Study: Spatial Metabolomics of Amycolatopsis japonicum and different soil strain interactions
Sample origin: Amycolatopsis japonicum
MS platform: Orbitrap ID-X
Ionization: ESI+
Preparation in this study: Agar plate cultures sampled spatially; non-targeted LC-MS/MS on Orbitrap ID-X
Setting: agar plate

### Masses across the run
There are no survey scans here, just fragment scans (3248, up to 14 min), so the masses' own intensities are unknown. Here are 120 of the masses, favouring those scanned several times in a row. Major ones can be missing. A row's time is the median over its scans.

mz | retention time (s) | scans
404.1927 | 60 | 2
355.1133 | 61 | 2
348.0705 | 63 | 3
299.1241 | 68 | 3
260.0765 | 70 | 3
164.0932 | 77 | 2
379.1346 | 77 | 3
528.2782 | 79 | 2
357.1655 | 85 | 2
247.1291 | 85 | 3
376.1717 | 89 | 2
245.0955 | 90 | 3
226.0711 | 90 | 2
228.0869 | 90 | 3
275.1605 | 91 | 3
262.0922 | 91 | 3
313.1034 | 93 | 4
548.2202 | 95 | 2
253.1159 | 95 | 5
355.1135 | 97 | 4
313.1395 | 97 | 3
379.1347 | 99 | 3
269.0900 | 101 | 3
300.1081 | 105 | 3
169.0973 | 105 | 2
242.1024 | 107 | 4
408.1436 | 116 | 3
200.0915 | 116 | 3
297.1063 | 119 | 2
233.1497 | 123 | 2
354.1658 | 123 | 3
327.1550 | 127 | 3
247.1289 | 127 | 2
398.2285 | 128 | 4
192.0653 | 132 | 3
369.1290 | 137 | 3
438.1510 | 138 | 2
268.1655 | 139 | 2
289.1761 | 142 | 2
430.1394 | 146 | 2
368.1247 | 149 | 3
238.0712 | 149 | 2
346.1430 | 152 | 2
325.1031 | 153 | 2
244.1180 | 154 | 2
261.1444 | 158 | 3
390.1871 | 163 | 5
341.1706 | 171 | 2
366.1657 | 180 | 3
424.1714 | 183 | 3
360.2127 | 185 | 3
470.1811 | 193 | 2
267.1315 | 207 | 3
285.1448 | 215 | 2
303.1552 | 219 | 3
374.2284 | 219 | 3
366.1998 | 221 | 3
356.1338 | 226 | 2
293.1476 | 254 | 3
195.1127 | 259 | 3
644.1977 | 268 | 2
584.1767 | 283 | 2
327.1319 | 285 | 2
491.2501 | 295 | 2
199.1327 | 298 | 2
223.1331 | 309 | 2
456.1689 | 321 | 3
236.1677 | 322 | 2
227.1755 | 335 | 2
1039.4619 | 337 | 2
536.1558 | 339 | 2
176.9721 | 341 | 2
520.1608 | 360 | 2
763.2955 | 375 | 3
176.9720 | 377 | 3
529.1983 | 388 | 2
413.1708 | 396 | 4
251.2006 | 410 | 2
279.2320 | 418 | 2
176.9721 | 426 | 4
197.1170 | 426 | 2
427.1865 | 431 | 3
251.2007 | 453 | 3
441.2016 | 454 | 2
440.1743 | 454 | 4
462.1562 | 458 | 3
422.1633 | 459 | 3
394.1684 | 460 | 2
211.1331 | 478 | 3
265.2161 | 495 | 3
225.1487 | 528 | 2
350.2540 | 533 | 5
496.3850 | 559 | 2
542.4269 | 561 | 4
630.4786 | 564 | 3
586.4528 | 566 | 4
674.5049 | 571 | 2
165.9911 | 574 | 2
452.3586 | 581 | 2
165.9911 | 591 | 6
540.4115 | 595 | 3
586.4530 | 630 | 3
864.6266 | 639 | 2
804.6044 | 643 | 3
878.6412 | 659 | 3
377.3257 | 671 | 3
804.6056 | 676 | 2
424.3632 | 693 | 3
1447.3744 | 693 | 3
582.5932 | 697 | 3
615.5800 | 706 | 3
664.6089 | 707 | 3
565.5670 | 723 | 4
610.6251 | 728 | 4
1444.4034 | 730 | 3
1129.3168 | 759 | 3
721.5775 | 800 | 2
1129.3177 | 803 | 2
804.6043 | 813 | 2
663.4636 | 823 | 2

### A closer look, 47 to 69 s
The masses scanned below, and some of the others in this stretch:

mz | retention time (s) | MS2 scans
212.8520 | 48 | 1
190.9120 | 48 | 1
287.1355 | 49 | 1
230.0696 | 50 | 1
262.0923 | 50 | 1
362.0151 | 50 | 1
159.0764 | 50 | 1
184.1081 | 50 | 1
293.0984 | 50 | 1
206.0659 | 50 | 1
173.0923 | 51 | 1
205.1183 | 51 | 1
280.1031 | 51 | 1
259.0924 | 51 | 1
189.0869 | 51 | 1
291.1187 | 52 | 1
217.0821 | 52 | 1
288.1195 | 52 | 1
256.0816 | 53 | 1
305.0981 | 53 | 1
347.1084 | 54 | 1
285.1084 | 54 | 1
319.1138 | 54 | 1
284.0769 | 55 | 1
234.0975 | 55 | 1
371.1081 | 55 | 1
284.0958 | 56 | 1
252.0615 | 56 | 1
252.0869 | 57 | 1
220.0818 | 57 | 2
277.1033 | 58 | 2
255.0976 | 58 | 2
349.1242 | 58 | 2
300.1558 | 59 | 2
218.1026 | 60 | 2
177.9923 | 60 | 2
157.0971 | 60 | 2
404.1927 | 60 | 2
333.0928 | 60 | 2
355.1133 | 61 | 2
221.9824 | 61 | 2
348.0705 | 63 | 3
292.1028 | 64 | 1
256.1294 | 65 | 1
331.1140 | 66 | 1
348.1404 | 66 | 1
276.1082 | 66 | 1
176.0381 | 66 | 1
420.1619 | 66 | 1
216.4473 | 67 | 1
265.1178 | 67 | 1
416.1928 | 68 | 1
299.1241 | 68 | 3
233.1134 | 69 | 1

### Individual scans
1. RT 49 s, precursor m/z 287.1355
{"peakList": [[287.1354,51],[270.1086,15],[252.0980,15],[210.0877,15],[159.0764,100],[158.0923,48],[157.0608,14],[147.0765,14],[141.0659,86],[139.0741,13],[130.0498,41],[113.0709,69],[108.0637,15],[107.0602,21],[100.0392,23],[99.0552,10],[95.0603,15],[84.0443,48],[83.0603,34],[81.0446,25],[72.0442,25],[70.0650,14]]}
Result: Ion C11H19N4O5+, likely [M+H]+ of C11H18N4O5; structure open. Likely class: Carboxylic acids and derivatives.
Peaks:
- 70.0650 C4H8N+
- 72.0442 C3H6NO+
- 81.0446 C4H5N2+
- 83.0603 C4H7N2+
- 84.0443 C4H6NO+
- 95.0603 C5H7N2+
- 99.0552 C4H7N2O+
- 100.0392 C4H6NO2+
- 107.0602 C6H7N2+
- 113.0709 C5H9N2O+
- 130.0498 C5H8NO3+
- 139.0741 C6H9N3O+•
- 141.0659 C6H9N2O2+
- 147.0765 C5H11N2O3+
- 157.0608 C6H9N2O3+
- 158.0923 C6H12N3O2+
- 159.0764 C6H11N2O3+
- 210.0877 C9H12N3O3+ loss of C2H7NO2
- 252.0980 C11H14N3O4+ loss of H2O + NH3
- 270.1086 C11H16N3O5+ loss of NH3
- 287.1354 C11H19N4O5+ (precursor)

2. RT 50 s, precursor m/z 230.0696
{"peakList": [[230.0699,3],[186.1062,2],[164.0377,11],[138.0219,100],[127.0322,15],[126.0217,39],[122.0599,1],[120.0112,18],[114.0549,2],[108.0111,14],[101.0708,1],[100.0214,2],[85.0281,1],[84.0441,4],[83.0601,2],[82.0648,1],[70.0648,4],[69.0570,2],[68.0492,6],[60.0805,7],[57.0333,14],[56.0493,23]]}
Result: Putatively TES (C6H15NO6S, [M+H]+): O=S(=O)(O)CCNC(CO)(CO)CO No standard was run, so an isomer is possible. Belongs to Organic acids and derivatives > Organic sulfonic acids and derivatives.
Peaks:
- 56.0493 C3H6N+
- 57.0333 C3H5O+
- 108.0111 C2H6NO2S+
- 120.0112 C3H6NO2S+
- 126.0217 C2H8NO3S+
- 138.0219 C3H8NO3S+ loss of C3H8O3
- 164.0377 C5H10NO3S+
- 230.0699 C6H16NO6S+ (precursor)

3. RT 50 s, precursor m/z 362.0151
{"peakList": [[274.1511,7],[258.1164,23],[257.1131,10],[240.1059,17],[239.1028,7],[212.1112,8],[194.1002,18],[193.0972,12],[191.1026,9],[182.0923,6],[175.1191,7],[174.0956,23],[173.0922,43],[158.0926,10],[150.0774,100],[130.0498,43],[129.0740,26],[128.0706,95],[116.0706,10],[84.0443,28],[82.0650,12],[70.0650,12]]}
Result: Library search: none. No confident formula. Fragments with one fitting formula: 158.0926 C6H12N3O2+, 150.0774 C6H8N5+, 130.0498 C5H8NO3+, 128.0706 C6H10NO2+, 116.0706 C5H10NO2+, 84.0443 C4H6NO+, 82.0650 C5H8N+, 70.0650 C4H8N+. Commonly read as 84.0443 (glutamate or glutamine fragment), though other structures fit.

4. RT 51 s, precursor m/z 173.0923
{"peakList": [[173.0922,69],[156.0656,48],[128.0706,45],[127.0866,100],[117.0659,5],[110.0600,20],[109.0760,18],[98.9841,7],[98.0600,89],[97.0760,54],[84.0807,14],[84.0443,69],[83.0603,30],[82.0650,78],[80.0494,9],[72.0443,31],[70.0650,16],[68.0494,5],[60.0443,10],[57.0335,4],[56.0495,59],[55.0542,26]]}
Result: Ion formula C7H13N2O3+; adduct and structure open.
Peaks:
- 55.0542 C4H7+
- 56.0495 C3H6N+
- 57.0335 C3H5O+
- 60.0443 C2H6NO+
- 68.0494 C4H6N+
- 70.0650 C4H8N+
- 72.0443 C3H6NO+
- 80.0494 C5H6N+ loss of C2H7NO3
- 82.0650 C5H8N+ loss of C2H5NO3
- 83.0603 C4H7N2+ loss of C3H6O3
- 84.0443 C4H6NO+ loss of C3H7NO2
- 84.0807 C5H10N+ loss of C2H3NO3
- 97.0760 C5H9N2+ loss of C2H4O3
- 98.0600 C5H8NO+ loss of C2H5NO2
- 109.0760 C6H9N2+ loss of CH2O2 + H2O
- 110.0600 C6H8NO+ loss of CH5NO2
- 117.0659 C4H9N2O2+ loss of C3H4O
- 127.0866 C6H11N2O+ loss of CH2O2
- 128.0706 C6H10NO2+ loss of CH3NO
- 156.0656 C7H10NO3+ loss of NH3
- 173.0922 C7H13N2O3+ (precursor)

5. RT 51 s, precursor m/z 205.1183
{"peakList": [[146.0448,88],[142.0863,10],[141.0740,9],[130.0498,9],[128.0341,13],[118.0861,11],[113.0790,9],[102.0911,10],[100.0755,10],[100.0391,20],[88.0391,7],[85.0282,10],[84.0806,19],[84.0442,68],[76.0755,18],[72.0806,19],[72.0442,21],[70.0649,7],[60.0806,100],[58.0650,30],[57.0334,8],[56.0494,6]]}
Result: Ion formula C8H17N2O4+; adduct and structure open. Likely class: Carboxylic acids and derivatives.
Peaks:
- 56.0494 C3H6N+
- 57.0334 C3H5O+
- 58.0650 C3H8N+
- 60.0806 C3H10N+
- 70.0649 C4H8N+
- 72.0442 C3H6NO+
- 72.0806 C4H10N+
- 76.0755 C3H10NO+
- 84.0442 C4H6NO+
- 84.0806 C5H10N+
- 85.0282 C4H5O2+
- 88.0391 C3H6NO2+
- 100.0391 C4H6NO2+
- 100.0755 C5H10NO+
- 102.0911 C5H12NO+
- 118.0861 C5H12NO2+ loss of C3H5NO2
- 128.0341 C5H6NO3+
- 130.0498 C5H8NO3+ loss of C3H9NO
- 142.0863 C7H12NO2+ loss of CH5NO2
- 146.0448 C5H8NO4+ loss of C3H9N

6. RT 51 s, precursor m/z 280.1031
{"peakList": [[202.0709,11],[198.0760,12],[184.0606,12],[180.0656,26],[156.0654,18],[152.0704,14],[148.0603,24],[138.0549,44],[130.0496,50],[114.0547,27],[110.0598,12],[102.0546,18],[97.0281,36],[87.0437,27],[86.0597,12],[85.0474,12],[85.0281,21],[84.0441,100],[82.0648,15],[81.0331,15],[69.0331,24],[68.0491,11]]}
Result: Ion C10H18NO8+, likely [M+H]+ of C10H17NO8; structure open. Likely class: Carboxylic acids and derivatives.
Peaks:
- 68.0491 C4H6N+
- 69.0331 C4H5O+
- 81.0331 C5H5O+
- 82.0648 C5H8N+
- 84.0441 C4H6NO+
- 85.0281 C4H5O2+
- 86.0597 C4H8NO+
- 87.0437 C4H7O2+
- 97.0281 C5H5O2+
- 102.0546 C4H8NO2+
- 110.0598 C6H8NO+
- 114.0547 C5H8NO2+
- 130.0496 C5H8NO3+
- 138.0549 C7H8NO2+
- 148.0603 C5H10NO4+
- 152.0704 C8H10NO2+
- 156.0654 C7H10NO3+
- 180.0656 C9H10NO3+
- 184.0606 C8H10NO4+
- 198.0760 C9H12NO4+
- 202.0709 C8H12NO5+ loss of C2H6O3

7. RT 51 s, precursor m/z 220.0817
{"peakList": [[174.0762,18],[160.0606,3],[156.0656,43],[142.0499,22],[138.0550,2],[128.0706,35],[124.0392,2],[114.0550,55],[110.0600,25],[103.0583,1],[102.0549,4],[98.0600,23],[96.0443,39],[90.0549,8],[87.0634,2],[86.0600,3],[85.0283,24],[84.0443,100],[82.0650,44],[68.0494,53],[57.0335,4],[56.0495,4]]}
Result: Ion C8H14NO6+, likely [M+H]+ of C8H13NO6; structure open. Likely class: Carboxylic acids and derivatives.
Peaks:
- 57.0335 C3H5O+
- 68.0494 C4H6N+
- 82.0650 C5H8N+
- 84.0443 C4H6NO+
- 85.0283 C4H5O2+
- 90.0549 C3H8NO2+
- 96.0443 C5H6NO+
- 98.0600 C5H8NO+
- 110.0600 C6H8NO+
- 114.0550 C5H8NO2+
- 128.0706 C6H10NO2+ loss of C2H4O4
- 142.0499 C6H8NO3+ loss of C2H6O3
- 156.0656 C7H10NO3+ loss of CH2O2 + H2O
- 174.0762 C7H12NO4+ loss of CH2O2
Possible structures for C8H13NO6 [M+H]+ (probability):
- 2-[(2-methoxyacetyl)amino]pentanedioic acid, COCC(=O)NC(CCC(=O)O)C(=O)O, p=0.37
- other, p=0.63

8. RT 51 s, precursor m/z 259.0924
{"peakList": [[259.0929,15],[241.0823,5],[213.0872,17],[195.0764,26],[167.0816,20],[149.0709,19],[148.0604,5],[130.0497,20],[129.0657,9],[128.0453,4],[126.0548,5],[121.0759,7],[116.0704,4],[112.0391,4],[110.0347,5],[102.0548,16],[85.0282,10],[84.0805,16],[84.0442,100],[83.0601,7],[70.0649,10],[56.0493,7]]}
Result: Ion formula C10H15N2O6+; adduct and structure open. Likely class: Carboxylic acids and derivatives.
Peaks:
- 56.0493 C3H6N+
- 70.0649 C4H8N+
- 83.0601 C4H7N2+
- 84.0442 C4H6NO+
- 84.0805 C5H10N+
- 85.0282 C4H5O2+
- 102.0548 C4H8NO2+
- 116.0704 C5H10NO2+
- 121.0759 C7H9N2+
- 126.0548 C6H8NO2+
- 129.0657 C5H9N2O2+
- 130.0497 C5H8NO3+
- 148.0604 C5H10NO4+
- 149.0709 C8H9N2O+
- 167.0816 C8H11N2O2+ loss of C2H4O4
- 195.0764 C9H11N2O3+ loss of CH2O2 + H2O
- 213.0872 C9H13N2O4+ loss of CH2O2
- 241.0823 C10H13N2O5+ loss of H2O
- 259.0929 C10H15N2O6+ (precursor)

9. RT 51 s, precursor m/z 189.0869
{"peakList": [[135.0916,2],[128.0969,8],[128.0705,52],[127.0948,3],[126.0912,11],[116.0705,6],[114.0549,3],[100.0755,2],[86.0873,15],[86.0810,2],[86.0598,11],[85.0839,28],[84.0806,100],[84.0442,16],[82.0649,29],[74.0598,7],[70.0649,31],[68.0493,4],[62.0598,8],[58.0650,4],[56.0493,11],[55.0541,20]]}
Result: Ion formula C7H13N2O4+; adduct and structure open. Possibly formed in the source.
Peaks:
- 55.0541 C4H7+
- 56.0493 C3H6N+
- 62.0598 C2H8NO+
- 68.0493 C4H6N+
- 70.0649 C4H8N+
- 74.0598 C3H8NO+
- 82.0649 C5H8N+
- 84.0442 C4H6NO+
- 84.0806 C5H10N+
- 86.0598 C4H8NO+
- 116.0705 C5H10NO2+ loss of C2H3NO2
- 128.0705 C6H10NO2+ loss of CH3NO2

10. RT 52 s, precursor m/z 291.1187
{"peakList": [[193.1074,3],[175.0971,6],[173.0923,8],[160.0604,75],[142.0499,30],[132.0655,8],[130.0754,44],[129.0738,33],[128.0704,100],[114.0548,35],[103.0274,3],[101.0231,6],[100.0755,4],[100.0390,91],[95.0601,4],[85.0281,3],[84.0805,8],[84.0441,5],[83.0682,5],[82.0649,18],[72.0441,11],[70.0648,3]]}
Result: Ion C11H19N2O7+, likely [M+H]+ of C11H18N2O7; structure open. Likely class: Carboxylic acids and derivatives.
Peaks:
- 72.0441 C3H6NO+
- 82.0649 C5H8N+
- 84.0441 C4H6NO+
- 84.0805 C5H10N+
- 100.0390 C4H6NO2+
- 101.0231 C4H5O3+
- 114.0548 C5H8NO2+
- 128.0704 C6H10NO2+
- 132.0655 C5H10NO3+
- 142.0499 C6H8NO3+
- 160.0604 C6H10NO4+
- 173.0923 C7H13N2O3+
- 175.0971 C8H15O4+

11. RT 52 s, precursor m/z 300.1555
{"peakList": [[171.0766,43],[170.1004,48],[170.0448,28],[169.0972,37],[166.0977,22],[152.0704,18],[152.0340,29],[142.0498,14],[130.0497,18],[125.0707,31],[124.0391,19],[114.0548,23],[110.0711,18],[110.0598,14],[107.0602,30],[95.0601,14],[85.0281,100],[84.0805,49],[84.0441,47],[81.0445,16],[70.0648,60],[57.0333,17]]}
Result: Ion formula probably C13H22N3O5+. This ion alone may not settle the call.
Peaks:
- 57.0333 C3H5O+
- 70.0648 C4H8N+
- 81.0445 C4H5N2+
- 84.0441 C4H6NO+
- 84.0805 C5H10N+
- 85.0281 C4H5O2+
- 95.0601 C5H7N2+
- 107.0602 C6H7N2+
- 110.0598 C6H8NO+
- 110.0711 C5H8N3+
- 114.0548 C5H8NO2+
- 124.0391 C6H6NO2+
- 125.0707 C6H9N2O+
- 130.0497 C5H8NO3+
- 142.0498 C6H8NO3+
- 152.0340 C7H6NO3+
- 152.0704 C8H10NO2+
- 166.0977 C8H12N3O+
- 169.0972 C8H13N2O2+
- 170.0448 C7H8NO4+
- 171.0766 C7H11N2O3+

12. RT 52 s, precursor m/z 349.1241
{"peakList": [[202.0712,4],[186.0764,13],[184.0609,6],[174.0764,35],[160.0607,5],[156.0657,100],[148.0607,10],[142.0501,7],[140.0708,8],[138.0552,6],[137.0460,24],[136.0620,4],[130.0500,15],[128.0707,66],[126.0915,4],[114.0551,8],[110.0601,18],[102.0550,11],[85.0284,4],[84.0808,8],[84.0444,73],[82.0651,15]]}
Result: Ion C13H21N2O9+, likely [M+H]+ of C13H20N2O9; structure open. Likely class: Carboxylic acids and derivatives.
Peaks:
- 82.0651 C5H8N+
- 84.0444 C4H6NO+
- 84.0808 C5H10N+
- 102.0550 C4H8NO2+
- 110.0601 C6H8NO+
- 114.0551 C5H8NO2+
- 128.0707 C6H10NO2+
- 130.0500 C5H8NO3+
- 137.0460 C7H7NO2+•
- 138.0552 C7H8NO2+
- 140.0708 C7H10NO2+
- 142.0501 C6H8NO3+
- 148.0607 C5H10NO4+
- 156.0657 C7H10NO3+
- 160.0607 C6H10NO4+
- 174.0764 C7H12NO4+
- 184.0609 C8H10NO4+
- 186.0764 C8H12NO4+
- 202.0712 C8H12NO5+

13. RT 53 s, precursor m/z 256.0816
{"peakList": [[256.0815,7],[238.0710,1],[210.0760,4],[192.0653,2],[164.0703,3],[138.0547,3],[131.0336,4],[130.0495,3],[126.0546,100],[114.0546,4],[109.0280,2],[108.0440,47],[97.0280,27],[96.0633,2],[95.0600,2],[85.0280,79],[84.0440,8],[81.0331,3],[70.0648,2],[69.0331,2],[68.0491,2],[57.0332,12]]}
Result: Ion formula C11H14NO6+; adduct and structure open.
Peaks:
- 57.0332 C3H5O+
- 84.0440 C4H6NO+
- 85.0280 C4H5O2+
- 97.0280 C5H5O2+
- 108.0440 C6H6NO+
- 126.0546 C6H8NO2+
- 131.0336 C5H7O4+
- 256.0815 C11H14NO6+ (precursor)

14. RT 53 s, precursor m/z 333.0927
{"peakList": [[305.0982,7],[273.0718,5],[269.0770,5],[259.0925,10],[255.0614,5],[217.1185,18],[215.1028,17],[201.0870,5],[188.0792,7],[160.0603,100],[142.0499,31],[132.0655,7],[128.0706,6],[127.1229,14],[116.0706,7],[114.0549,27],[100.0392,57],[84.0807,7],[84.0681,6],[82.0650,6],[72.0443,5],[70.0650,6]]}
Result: Ion C12H17N2O9+, likely [M+H]+ of C12H16N2O9; structure open.
Peaks:
- 70.0650 C4H8N+
- 72.0443 C3H6NO+
- 82.0650 C5H8N+
- 84.0807 C5H10N+
- 100.0392 C4H6NO2+
- 114.0549 C5H8NO2+
- 116.0706 C5H10NO2+
- 128.0706 C6H10NO2+
- 132.0655 C5H10NO3+
- 142.0499 C6H8NO3+
- 160.0603 C6H10NO4+
- 201.0870 C8H13N2O4+
- 215.1028 C9H15N2O4+
- 217.1185 C9H17N2O4+
- 255.0614 C10H11N2O6+ loss of C2H6O3
- 259.0925 C10H15N2O6+ loss of C2H2O3
- 269.0770 C11H13N2O6+ loss of CH2O2 + H2O
- 273.0718 C10H13N2O7+ loss of C2H4O2
- 305.0982 C11H17N2O8+ loss of CO
Possible structures for C12H16N2O9 [M+H]+ (probability):
- O=C(O)CC(C(=O)O)N1CCN(C(CC(=O)O)C(=O)O)C(=O)C1 (in silico), p=0.20
- other, p=0.80

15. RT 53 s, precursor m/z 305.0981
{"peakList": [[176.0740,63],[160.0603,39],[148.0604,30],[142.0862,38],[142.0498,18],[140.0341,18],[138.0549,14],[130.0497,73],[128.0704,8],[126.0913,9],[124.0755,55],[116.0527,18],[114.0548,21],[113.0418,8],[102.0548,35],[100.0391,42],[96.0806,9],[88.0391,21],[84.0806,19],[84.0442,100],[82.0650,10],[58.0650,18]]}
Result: Ion C11H17N2O8+, likely [M+H]+ of C11H16N2O8; structure open. Likely class: Carboxylic acids and derivatives.
Peaks:
- 58.0650 C3H8N+
- 82.0650 C5H8N+
- 84.0442 C4H6NO+
- 84.0806 C5H10N+
- 88.0391 C3H6NO2+
- 96.0806 C6H10N+
- 100.0391 C4H6NO2+
- 102.0548 C4H8NO2+
- 114.0548 C5H8NO2+
- 124.0755 C7H10NO+
- 126.0913 C7H12NO+
- 128.0704 C6H10NO2+
- 130.0497 C5H8NO3+
- 138.0549 C7H8NO2+
- 140.0341 C6H6NO3+
- 142.0498 C6H8NO3+
- 142.0862 C7H12NO2+
- 148.0604 C5H10NO4+
- 160.0603 C6H10NO4+
Possible structures for C11H16N2O8 [M+H]+ (probability):
- CC(=O)NC(CC(=O)NC(CCC(=O)O)C(=O)O)C(=O)O, p=0.04
- O=C(O)CCC(=O)NCC(=O)NC(CCC(=O)O)C(=O)O (in silico), p=0.04
- NC(CCC(=O)O)C(=O)C(=O)NC(CCC(=O)O)C(=O)O, p=0.03
- other, p=0.89

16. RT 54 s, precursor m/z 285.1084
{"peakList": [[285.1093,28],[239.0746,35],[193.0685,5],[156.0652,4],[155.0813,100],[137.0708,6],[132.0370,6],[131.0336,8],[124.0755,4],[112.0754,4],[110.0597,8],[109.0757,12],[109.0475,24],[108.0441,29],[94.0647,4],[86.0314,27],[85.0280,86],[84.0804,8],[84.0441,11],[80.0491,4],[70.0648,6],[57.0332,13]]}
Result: Ion formula C12H17N2O6+; adduct and structure open. Likely class: Carboxylic acids and derivatives.
Peaks:
- 57.0332 C3H5O+
- 70.0648 C4H8N+
- 80.0491 C5H6N+
- 84.0441 C4H6NO+
- 84.0804 C5H10N+
- 85.0280 C4H5O2+
- 94.0647 C6H8N+
- 108.0441 C6H6NO+
- 109.0757 C6H9N2+
- 110.0597 C6H8NO+
- 124.0755 C7H10NO+
- 131.0336 C5H7O4+
- 137.0708 C7H9N2O+
- 155.0813 C7H11N2O2+
- 285.1093 C12H17N2O6+ (precursor)

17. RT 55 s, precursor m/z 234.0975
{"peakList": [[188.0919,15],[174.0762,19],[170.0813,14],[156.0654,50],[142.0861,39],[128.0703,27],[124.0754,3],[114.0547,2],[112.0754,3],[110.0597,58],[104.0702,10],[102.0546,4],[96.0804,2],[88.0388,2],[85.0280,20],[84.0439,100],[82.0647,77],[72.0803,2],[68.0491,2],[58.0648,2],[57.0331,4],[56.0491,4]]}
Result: Ion C9H16NO6+, likely [M+H]+ of C9H15NO6; structure open. Likely class: Carboxylic acids and derivatives.
Peaks:
- 56.0491 C3H6N+
- 82.0647 C5H8N+
- 84.0439 C4H6NO+
- 85.0280 C4H5O2+
- 104.0702 C4H10NO2+
- 110.0597 C6H8NO+
- 128.0703 C6H10NO2+
- 142.0861 C7H12NO2+ loss of C2H4O4
- 156.0654 C7H10NO3+ loss of C2H6O3
- 170.0813 C8H12NO3+ loss of CH2O2 + H2O
- 174.0762 C7H12NO4+ loss of C2H4O2
- 188.0919 C8H14NO4+ loss of CH2O2
Possible structures for C9H15NO6 [M+H]+ (probability):
- COC(=O)C(C)NC(CCC(=O)O)C(=O)O (in silico), p=0.15
- other, p=0.85

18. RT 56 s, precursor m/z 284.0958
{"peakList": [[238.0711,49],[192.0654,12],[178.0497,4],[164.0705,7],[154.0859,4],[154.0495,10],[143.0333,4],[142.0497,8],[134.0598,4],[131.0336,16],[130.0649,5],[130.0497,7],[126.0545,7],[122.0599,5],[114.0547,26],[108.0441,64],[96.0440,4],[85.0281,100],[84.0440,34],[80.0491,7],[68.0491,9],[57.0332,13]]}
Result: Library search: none. No confident formula. Fragments with one fitting formula: 154.0495 C7H8NO3+, 142.0497 C6H8NO3+, 131.0336 C5H7O4+, 130.0649 C9H8N+, 130.0497 C5H8NO3+, 126.0545 C6H8NO2+, 114.0547 C5H8NO2+, 108.0441 C6H6NO+, 85.0281 C4H5O2+, 84.0440 C4H6NO+, 80.0491 C5H6N+, 68.0491 C4H6N+, 57.0332 C3H5O+. Commonly read as 84.0440 (glutamate or glutamine fragment), though other structures fit.

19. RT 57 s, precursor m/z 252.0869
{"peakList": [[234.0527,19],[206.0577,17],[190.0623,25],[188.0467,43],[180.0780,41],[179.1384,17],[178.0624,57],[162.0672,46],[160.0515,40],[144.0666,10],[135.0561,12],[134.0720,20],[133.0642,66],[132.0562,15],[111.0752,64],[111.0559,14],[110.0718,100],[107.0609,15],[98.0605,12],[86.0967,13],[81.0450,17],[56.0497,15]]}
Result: Ion C12H14NO5+, likely [M+H]+ of C12H13NO5; structure open. This scan alone may not settle the call.
Peaks:
- 56.0497 C3H6N+
- 98.0605 C5H8NO+
- 132.0562 C9H8O+•
- 133.0642 C9H9O+
- 134.0720 C9H10O+•
- 160.0515 C10H8O2+•
- 162.0672 C10H10O2+•
- 178.0624 C10H10O3+•
- 180.0780 C10H12O3+•
- 188.0467 C11H8O3+•
- 190.0623 C11H10O3+•
- 206.0577 C11H10O4+•
- 234.0527 C12H10O5+•

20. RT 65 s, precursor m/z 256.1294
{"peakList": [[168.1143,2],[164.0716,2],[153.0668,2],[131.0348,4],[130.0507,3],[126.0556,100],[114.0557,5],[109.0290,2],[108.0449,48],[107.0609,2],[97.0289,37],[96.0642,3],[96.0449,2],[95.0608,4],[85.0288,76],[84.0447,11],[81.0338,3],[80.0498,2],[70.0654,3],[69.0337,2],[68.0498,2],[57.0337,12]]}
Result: Ion C11H18N3O4+, likely [M+H]+ of C11H17N3O4; structure open.
Peaks:
- 57.0337 C3H5O+
- 84.0447 C4H6NO+
- 85.0288 C4H5O2+
- 95.0608 C5H7N2+
- 97.0289 C5H5O2+
- 108.0449 C6H6NO+
- 114.0557 C5H8NO2+
- 126.0556 C6H8NO2+

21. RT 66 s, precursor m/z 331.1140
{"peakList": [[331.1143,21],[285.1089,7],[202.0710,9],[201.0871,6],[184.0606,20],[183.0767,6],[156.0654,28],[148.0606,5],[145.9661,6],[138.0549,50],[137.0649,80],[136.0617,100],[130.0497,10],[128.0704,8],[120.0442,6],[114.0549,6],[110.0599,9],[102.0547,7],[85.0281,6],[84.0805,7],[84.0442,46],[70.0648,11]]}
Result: Ion formula C13H19N2O8+; adduct and structure open.

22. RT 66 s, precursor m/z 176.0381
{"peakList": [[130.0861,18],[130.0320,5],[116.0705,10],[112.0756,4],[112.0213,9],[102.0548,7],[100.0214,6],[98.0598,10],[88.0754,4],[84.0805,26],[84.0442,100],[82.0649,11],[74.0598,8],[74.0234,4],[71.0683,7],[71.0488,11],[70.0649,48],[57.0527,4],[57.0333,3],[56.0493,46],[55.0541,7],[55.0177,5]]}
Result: Ion formula C6H10NO3S+; adduct and structure open.
Peaks:
- 55.0177 C3H3O+
- 55.0541 C4H7+
- 56.0493 C3H6N+
- 70.0649 C4H8N+
- 71.0488 C4H7O+
- 74.0598 C3H8NO+
- 82.0649 C5H8N+ loss of CH2O3S
- 84.0442 C4H6NO+ loss of C2H4O2S
- 84.0805 C5H10N+ loss of CO3S
- 88.0754 C4H10NO+ loss of C2O2S
- 98.0598 C5H8NO+ loss of CH2O2S
- 100.0214 C4H6NS+ loss of C2H4O3
- 102.0548 C4H8NO2+ loss of C2H2OS
- 112.0213 C5H6NS+ loss of CH2O2 + H2O
- 112.0756 C6H10NO+ loss of O2S
- 116.0705 C5H10NO2+ loss of COS
- 130.0320 C5H8NOS+ loss of CH2O2

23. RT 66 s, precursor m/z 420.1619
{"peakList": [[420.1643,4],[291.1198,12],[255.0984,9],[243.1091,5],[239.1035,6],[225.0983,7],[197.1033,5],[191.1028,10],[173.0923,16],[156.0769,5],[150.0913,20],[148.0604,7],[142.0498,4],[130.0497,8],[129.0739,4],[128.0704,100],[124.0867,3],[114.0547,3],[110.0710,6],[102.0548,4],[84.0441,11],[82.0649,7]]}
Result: Ion C16H26N3O10+, likely [M+H]+ of C16H25N3O10; structure open. Likely class: Carboxylic acids and derivatives.
Peaks:
- 82.0649 C5H8N+
- 84.0441 C4H6NO+
- 110.0710 C5H8N3+
- 128.0704 C6H10NO2+
- 130.0497 C5H8NO3+
- 148.0604 C5H10NO4+
- 150.0913 C9H12NO+
- 156.0769 C6H10N3O2+
- 173.0923 C7H13N2O3+
- 191.1028 C7H15N2O4+
- 291.1198 C14H17N3O4+•
- 420.1643 C16H26N3O10+ (precursor)

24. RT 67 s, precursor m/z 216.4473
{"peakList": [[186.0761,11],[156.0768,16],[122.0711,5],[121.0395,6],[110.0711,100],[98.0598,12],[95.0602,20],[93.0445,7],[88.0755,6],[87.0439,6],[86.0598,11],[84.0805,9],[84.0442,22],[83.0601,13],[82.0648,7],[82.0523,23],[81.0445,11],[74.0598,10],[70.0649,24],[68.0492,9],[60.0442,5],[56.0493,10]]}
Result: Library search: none. No confident formula.

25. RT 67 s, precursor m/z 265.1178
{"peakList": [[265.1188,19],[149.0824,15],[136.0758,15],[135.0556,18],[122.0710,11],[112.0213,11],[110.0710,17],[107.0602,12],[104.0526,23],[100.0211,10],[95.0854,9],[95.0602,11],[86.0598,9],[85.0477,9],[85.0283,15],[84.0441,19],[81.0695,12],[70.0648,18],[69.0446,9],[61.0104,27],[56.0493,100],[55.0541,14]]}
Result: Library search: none. No confident formula. Neutral losses: C5H7NO3 to 136.0758. Fragments with one fitting formula: 149.0824 C7H9N4+, 136.0758 C8H10NO+, 122.0710 C6H8N3+, 110.0710 C5H8N3+, 107.0602 C6H7N2+, 95.0854 C7H11+, 95.0602 C5H7N2+, 86.0598 C4H8NO+, 85.0283 C4H5O2+, 84.0441 C4H6NO+, 81.0695 C6H9+, 70.0648 C4H8N+, 69.0446 C3H5N2+, 56.0493 C3H6N+, 55.0541 C4H7+. Commonly read as 110.0710 (histidine immonium), 84.0441 (glutamate or glutamine fragment), 70.0648 (proline immonium), though other structures fit.

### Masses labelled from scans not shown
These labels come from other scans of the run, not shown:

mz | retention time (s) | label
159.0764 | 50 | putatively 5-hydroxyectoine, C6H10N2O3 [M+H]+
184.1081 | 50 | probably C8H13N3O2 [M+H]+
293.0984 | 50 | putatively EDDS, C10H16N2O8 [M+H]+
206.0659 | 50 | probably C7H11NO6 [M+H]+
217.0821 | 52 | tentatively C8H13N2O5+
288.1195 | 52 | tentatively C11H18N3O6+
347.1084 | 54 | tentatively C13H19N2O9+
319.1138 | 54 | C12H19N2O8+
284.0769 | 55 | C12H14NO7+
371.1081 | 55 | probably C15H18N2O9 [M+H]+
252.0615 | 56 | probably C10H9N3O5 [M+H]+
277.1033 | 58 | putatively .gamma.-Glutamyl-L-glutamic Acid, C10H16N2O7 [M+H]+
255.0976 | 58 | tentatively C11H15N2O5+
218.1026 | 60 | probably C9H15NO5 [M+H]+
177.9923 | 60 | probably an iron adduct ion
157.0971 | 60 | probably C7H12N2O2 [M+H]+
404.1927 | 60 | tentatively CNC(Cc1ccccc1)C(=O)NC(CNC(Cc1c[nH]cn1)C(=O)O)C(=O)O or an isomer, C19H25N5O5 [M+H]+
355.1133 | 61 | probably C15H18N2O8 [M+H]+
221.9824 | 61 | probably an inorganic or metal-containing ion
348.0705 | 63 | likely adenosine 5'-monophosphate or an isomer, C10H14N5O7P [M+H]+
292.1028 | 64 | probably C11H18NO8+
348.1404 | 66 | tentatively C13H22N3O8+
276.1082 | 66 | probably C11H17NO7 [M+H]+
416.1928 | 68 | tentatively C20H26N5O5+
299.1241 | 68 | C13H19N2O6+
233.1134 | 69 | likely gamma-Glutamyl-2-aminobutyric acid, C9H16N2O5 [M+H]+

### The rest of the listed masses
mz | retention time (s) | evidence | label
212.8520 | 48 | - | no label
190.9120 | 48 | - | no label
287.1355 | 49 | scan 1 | probably C11H18N4O5 [M+H]+
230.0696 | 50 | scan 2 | putatively TES, C6H15NO6S [M+H]+, usually a lab contaminant
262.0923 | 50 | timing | probably [M+H-H2O]+ of the molecule that gives 280.1031 (C10H17NO8)
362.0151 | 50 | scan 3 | no label
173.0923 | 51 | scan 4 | C7H13N2O3+
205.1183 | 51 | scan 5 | C8H17N2O4+
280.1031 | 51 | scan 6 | probably C10H17NO8 [M+H]+
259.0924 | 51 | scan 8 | C10H15N2O6+
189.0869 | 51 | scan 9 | C7H13N2O4+
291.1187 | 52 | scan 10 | probably C11H18N2O7 [M+H]+
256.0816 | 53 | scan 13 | C11H14NO6+
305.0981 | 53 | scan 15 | probably C11H16N2O8 [M+H]+
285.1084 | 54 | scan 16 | C12H17N2O6+
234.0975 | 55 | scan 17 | probably C9H15NO6 [M+H]+
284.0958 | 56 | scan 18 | no label
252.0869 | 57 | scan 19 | probably C12H13NO5 [M+H]+
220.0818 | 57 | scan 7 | probably C8H13NO6 [M+H]+
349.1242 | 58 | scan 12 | probably C13H20N2O9 [M+H]+
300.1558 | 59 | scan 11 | tentatively C13H22N3O5+
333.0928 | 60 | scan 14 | probably C12H16N2O9 [M+H]+
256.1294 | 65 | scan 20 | probably C11H17N3O4 [M+H]+
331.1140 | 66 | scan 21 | probably C13H19N2O8+
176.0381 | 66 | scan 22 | C6H10NO3S+
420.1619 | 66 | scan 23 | probably C16H25N3O10 [M+H]+
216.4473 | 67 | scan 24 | no label
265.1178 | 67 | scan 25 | no label

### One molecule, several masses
- At 51 s, 2 masses probably come from one molecule, C10H17NO8: 280.1031 [M+H]+ and 262.0923 [M+H-H2O]+.